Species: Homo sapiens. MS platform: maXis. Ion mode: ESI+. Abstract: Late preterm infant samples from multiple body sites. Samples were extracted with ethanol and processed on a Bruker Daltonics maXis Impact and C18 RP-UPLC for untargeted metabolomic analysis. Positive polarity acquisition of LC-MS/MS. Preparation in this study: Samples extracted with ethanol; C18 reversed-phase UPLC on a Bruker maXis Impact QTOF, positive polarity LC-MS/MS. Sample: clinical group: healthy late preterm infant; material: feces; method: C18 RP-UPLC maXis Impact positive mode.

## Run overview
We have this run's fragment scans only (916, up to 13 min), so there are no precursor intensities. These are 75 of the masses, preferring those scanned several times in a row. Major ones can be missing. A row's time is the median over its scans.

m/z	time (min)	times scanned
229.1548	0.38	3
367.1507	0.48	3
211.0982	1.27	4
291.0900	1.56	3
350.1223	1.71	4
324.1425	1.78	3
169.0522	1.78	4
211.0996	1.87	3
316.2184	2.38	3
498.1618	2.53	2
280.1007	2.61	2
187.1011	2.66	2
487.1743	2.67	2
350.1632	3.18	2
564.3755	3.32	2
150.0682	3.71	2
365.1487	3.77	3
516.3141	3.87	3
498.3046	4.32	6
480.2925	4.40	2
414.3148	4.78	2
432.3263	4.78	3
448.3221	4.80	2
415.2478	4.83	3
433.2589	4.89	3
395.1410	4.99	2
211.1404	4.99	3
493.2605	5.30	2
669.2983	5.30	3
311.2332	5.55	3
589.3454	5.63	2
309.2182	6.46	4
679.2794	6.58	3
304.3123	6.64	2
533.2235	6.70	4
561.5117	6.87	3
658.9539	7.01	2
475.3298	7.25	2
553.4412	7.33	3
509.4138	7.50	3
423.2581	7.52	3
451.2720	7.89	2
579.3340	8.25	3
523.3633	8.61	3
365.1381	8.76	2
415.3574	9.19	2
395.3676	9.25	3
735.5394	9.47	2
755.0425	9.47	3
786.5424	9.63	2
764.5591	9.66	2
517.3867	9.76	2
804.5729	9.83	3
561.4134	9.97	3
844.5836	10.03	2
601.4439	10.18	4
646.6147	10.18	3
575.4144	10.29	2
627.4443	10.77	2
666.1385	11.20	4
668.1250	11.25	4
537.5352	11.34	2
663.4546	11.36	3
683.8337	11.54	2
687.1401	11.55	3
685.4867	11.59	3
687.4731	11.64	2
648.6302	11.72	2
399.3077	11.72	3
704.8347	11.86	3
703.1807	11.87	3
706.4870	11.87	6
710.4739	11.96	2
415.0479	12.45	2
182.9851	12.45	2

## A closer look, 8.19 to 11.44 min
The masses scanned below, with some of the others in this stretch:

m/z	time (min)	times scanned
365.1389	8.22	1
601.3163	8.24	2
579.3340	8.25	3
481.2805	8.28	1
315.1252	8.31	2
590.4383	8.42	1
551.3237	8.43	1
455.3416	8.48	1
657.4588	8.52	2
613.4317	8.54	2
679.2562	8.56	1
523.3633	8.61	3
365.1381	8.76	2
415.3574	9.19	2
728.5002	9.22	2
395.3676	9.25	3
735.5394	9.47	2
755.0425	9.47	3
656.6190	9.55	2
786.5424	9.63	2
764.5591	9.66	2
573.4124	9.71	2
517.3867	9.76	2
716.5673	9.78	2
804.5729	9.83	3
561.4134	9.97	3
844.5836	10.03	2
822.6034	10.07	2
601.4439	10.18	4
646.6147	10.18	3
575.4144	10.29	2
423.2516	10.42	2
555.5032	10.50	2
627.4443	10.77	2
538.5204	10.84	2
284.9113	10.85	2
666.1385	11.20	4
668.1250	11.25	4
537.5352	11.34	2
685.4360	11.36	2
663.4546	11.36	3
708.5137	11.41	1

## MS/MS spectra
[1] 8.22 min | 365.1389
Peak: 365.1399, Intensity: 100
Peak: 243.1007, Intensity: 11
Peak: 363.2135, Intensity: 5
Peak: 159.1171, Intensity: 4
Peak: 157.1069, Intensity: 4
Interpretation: Best ion formula, uncertain: C20H22NaO5+. A better scan would help confirm this. Confidence 0.75.
Assigned peaks:
159.1171: C12H15+
365.1399: precursor

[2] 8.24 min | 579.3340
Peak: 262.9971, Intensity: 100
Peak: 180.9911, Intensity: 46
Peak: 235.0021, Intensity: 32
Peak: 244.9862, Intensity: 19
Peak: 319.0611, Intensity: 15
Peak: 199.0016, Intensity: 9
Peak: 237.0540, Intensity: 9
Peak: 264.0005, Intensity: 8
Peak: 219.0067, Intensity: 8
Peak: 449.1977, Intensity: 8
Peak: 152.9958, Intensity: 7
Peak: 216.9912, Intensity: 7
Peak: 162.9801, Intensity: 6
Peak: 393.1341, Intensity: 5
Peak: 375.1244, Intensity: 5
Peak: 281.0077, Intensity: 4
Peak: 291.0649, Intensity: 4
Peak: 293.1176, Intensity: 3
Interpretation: Best ion formula, uncertain: C28H52O10P+. A better scan would help confirm this.

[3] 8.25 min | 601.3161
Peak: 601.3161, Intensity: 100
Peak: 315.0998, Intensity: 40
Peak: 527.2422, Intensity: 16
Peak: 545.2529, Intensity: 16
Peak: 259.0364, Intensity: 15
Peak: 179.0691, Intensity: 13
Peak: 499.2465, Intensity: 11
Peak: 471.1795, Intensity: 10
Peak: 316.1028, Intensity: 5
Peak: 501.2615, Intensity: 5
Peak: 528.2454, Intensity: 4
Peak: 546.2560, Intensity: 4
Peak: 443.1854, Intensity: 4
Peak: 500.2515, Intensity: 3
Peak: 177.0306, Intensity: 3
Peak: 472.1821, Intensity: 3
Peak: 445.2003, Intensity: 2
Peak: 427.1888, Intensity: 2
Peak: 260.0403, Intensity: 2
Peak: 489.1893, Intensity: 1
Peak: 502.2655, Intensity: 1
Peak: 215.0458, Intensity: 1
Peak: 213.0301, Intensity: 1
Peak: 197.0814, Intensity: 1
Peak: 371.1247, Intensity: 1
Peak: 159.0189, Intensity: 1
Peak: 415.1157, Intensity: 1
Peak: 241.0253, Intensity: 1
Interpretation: C28H51NaO10P+; most likely C28H51O10P as [M+Na]+. No structure assigned. A better scan would help confirm this. Confidence 0.78.
Assigned peaks:
427.1888: C19H33NaO7P+
471.1795: C20H33NaO9P+
527.2422: C24H41NaO9P+ (C4H10O lost)
545.2529: C24H43NaO10P+ (C4H8 lost)
601.3161: precursor

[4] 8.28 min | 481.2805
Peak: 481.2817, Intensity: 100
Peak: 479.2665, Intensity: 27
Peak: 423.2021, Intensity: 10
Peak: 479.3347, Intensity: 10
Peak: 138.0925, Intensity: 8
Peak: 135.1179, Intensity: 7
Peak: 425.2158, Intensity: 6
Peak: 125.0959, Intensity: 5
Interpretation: Best ion formula, uncertain: C32H37N2O2+. A better scan would help confirm this.

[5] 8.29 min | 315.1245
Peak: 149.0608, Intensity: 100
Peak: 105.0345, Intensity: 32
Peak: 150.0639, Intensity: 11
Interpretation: [M+H]+ of C18H18O5; probably Diethylene glycol dibenzoate, O=C(OCCOCCOC(=O)c1ccccc1)c1ccccc1 or a near isomer. Confidence 0.89.
Assigned peaks:
105.0345: C7H5O+
149.0608: C9H9O2+
Chance of each structure for C18H18O5 [M+H]+:
Diethylene glycol dibenzoate, O=C(OCCOCCOC(=O)c1ccccc1)c1ccccc1 (0.42)
none of these (0.58)

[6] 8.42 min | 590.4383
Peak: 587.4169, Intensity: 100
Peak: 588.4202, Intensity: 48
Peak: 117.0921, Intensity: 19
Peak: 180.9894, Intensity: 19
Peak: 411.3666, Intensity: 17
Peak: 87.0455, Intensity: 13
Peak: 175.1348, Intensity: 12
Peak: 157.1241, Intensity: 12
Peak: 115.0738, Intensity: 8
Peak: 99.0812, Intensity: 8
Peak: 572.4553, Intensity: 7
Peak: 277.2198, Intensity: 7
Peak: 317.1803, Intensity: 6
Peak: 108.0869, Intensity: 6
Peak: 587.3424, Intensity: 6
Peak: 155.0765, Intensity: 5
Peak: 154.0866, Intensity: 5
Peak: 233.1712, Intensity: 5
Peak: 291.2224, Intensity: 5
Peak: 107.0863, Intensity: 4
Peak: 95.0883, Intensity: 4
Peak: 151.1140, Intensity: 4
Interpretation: Fragments with one fitting formula: 157.1241 C9H17O2+, 87.0455 C4H7O2+.

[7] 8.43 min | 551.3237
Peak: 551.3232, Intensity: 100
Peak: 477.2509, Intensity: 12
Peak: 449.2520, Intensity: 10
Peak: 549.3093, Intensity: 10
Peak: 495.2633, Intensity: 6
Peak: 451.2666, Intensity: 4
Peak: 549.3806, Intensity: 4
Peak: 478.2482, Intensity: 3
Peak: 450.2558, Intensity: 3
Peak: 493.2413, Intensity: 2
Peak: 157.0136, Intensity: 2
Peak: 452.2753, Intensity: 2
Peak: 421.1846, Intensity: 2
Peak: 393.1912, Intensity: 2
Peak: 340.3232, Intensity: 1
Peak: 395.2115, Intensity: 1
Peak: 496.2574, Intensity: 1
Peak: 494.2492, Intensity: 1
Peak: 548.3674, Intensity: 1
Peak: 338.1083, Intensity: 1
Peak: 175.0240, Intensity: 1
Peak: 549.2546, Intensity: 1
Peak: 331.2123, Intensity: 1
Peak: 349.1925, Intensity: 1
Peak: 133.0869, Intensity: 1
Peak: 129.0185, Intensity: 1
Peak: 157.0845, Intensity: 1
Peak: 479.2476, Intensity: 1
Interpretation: Best ion formula, uncertain: C33H44FN2O4+. A better scan would help confirm this. Confidence 0.73.
Assigned peaks:
129.0185: C5H5O4+
157.0845: C8H13O3+
395.2115: C24H28FN2O2+
421.1846: C26H26FO4+
449.2520: C29H34FO3+
477.2509: C29H34FN2O3+ (C4H10O lost)
495.2633: C29H36FN2O4+ (C4H8 lost)
551.3232: precursor
Chance of each structure for C33H43FN2O4 [M+H]+:
Cc1nc2c(cc(C3CCC(C)(C)CC3)n2C)c(-c2cc(F)c3c(c2C)CCCO3)c1C(OC(C)(C)C)C(=O)O (0.27)
none of these (0.73)

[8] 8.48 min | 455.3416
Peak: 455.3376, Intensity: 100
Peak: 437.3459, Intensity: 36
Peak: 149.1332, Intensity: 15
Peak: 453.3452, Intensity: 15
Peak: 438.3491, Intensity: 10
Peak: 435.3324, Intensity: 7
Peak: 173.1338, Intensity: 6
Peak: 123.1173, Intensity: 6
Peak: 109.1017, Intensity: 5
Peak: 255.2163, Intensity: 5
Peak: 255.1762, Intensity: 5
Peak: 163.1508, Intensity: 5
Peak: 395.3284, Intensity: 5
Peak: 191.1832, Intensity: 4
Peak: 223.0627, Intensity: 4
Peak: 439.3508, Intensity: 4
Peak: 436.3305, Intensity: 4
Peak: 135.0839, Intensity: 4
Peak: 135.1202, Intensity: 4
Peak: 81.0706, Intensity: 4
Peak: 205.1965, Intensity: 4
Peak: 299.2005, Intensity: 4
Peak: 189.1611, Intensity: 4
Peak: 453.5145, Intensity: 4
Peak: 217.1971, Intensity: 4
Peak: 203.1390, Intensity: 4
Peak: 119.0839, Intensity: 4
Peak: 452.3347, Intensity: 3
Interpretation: Neutral losses: HF to 435.3324. Fragments with one fitting formula: 149.1332 C11H17+, 81.0706 C6H9+.

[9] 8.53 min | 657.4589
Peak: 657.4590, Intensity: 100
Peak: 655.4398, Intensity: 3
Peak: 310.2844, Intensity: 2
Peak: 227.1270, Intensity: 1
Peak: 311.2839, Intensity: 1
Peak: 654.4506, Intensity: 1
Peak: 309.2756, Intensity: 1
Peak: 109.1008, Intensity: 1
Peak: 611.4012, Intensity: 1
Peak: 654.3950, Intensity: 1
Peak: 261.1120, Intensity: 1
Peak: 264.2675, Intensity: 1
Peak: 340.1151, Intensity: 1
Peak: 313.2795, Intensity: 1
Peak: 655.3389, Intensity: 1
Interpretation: Ion formula C34H66NaO10+; adduct and structure open. A better scan would help confirm this.

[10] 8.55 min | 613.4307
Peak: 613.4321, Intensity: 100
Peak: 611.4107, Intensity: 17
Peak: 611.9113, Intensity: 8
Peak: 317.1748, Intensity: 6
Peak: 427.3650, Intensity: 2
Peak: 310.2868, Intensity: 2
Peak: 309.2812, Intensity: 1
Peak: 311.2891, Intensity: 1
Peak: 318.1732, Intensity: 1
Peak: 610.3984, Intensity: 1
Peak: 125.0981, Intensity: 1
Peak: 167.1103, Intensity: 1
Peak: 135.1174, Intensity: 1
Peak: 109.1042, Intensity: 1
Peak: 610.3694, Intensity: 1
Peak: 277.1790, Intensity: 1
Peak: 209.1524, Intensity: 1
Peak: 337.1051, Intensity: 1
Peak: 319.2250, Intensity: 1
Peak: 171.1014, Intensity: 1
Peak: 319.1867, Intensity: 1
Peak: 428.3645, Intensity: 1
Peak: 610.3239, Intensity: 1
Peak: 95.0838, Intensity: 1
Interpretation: Best ion formula, uncertain: C32H62NaO9+. Another ion of the same compound would help confirm this.

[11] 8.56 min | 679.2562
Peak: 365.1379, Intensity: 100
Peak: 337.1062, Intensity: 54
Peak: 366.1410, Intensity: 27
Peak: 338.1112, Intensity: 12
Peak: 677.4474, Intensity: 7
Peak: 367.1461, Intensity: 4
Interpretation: Ranked ion formulas (unconfirmed): C40H39O10+, score 0.25.

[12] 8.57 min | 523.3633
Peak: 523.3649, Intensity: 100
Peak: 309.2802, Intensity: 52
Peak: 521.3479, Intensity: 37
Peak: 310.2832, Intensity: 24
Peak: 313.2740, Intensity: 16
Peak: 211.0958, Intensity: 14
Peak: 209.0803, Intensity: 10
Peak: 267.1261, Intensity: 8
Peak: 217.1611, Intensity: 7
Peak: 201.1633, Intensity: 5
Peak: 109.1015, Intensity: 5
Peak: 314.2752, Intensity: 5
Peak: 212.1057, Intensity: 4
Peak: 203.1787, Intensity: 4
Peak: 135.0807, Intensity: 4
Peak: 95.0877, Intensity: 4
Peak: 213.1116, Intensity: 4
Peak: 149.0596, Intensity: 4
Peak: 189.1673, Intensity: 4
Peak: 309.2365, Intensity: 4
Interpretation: Best ion formula, uncertain: C28H52NaO7+.
Assigned peaks:
109.1015: C8H13+
135.0807: C9H11O+
149.0596: C9H9O2+
217.1611: C15H21O+
313.2740: C19H37O3+
523.3649: precursor

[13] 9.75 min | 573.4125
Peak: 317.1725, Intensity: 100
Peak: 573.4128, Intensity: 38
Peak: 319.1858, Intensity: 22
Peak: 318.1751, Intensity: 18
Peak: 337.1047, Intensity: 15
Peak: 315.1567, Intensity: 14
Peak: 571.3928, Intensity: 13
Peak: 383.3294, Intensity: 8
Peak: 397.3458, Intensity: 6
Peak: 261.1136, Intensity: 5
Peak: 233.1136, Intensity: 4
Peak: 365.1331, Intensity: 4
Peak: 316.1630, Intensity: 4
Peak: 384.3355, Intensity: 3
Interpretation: C33H58NaO6+; most likely C33H58O6 as [M+Na]+. No structure assigned. Confidence 0.77.
Assigned peaks:
233.1136: C12H18NaO3+
261.1136: C15H17O4+
317.1725: C17H26NaO4+
319.1858: C17H28NaO4+
573.4128: precursor

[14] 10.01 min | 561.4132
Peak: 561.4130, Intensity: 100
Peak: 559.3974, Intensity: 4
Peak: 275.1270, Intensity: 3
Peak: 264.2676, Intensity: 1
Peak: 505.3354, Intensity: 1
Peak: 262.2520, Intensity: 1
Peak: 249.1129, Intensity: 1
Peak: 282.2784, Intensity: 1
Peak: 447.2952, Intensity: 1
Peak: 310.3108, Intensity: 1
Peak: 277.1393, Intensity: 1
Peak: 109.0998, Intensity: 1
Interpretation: Ranked ion formulas (unconfirmed): C29H57N2O8+, score 0.13.

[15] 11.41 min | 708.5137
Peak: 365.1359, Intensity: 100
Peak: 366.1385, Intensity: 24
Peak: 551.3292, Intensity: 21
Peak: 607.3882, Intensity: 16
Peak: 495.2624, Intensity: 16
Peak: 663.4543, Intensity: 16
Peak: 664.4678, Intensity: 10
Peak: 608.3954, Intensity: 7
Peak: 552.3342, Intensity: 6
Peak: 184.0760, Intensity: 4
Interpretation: Neutral losses: C2H7N to 663.4543. Ranked ion formulas (unconfirmed): C37H75NO9P+, score 0.09.

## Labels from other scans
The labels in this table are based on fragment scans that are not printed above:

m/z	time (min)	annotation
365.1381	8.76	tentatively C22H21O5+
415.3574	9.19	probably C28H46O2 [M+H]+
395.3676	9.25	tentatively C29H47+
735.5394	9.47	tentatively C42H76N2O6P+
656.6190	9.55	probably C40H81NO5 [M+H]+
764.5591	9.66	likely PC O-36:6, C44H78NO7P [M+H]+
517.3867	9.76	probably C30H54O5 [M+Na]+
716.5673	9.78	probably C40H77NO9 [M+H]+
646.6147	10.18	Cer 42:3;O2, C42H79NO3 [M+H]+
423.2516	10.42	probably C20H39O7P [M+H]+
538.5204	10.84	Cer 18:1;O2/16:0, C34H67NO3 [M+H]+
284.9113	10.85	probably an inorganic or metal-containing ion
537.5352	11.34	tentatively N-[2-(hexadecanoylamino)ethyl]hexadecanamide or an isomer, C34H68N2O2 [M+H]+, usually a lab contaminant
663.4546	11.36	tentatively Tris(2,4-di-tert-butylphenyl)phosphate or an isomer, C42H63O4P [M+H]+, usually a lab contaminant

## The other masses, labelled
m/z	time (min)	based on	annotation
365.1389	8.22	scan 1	tentatively C20H22NaO5+
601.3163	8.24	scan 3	probably C28H51O10P [M+Na]+
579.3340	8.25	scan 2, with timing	probably [M+H]+ of the molecule that gives 601.3163 (C28H51O10P)
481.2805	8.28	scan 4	tentatively C32H37N2O2+
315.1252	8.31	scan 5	likely Diethylene glycol dibenzoate or an isomer, C18H18O5 [M+H]+, usually a lab contaminant
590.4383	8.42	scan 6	unknown
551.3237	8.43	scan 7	tentatively C33H44FN2O4+
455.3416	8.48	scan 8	unknown
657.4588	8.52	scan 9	probably C34H66NaO10+
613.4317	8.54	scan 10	tentatively C32H62NaO9+
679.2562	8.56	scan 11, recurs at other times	unknown (perhaps background, or a peak's tail)
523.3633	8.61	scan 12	tentatively C28H52NaO7+
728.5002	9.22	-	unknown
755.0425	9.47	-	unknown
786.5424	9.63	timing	probably [M+Na]+ of the molecule that gives 764.5591 (likely PC O-36:6)
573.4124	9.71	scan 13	probably C33H58O6 [M+Na]+
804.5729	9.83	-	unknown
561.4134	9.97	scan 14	unknown
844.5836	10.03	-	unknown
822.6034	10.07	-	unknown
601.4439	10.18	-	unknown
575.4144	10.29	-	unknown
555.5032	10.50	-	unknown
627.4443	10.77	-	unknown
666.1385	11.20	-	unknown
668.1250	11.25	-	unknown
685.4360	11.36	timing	probably [M+Na]+ of the molecule that gives 663.4546 (tentatively Tris(2,4-di-tert-butylphenyl)phosphate or an isomer), usually a lab contaminant
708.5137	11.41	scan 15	unknown

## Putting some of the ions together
- At 8.24 min, 2 masses probably come from one molecule, C28H51O10P: 601.3163 [M+Na]+ and 579.3340 [M+H]+.
- At 9.66 min, 2 masses probably come from one molecule, likely PC O-36:6 (C44H78NO7P): 764.5591 [M+H]+ and 786.5424 [M+Na]+.
- At 11.36 min, 2 masses probably come from one molecule, tentatively Tris(2,4-di-tert-butylphenyl)phosphate or an isomer (C42H63O4P), usually a lab contaminant: 663.4546 [M+H]+ and 685.4360 [M+Na]+.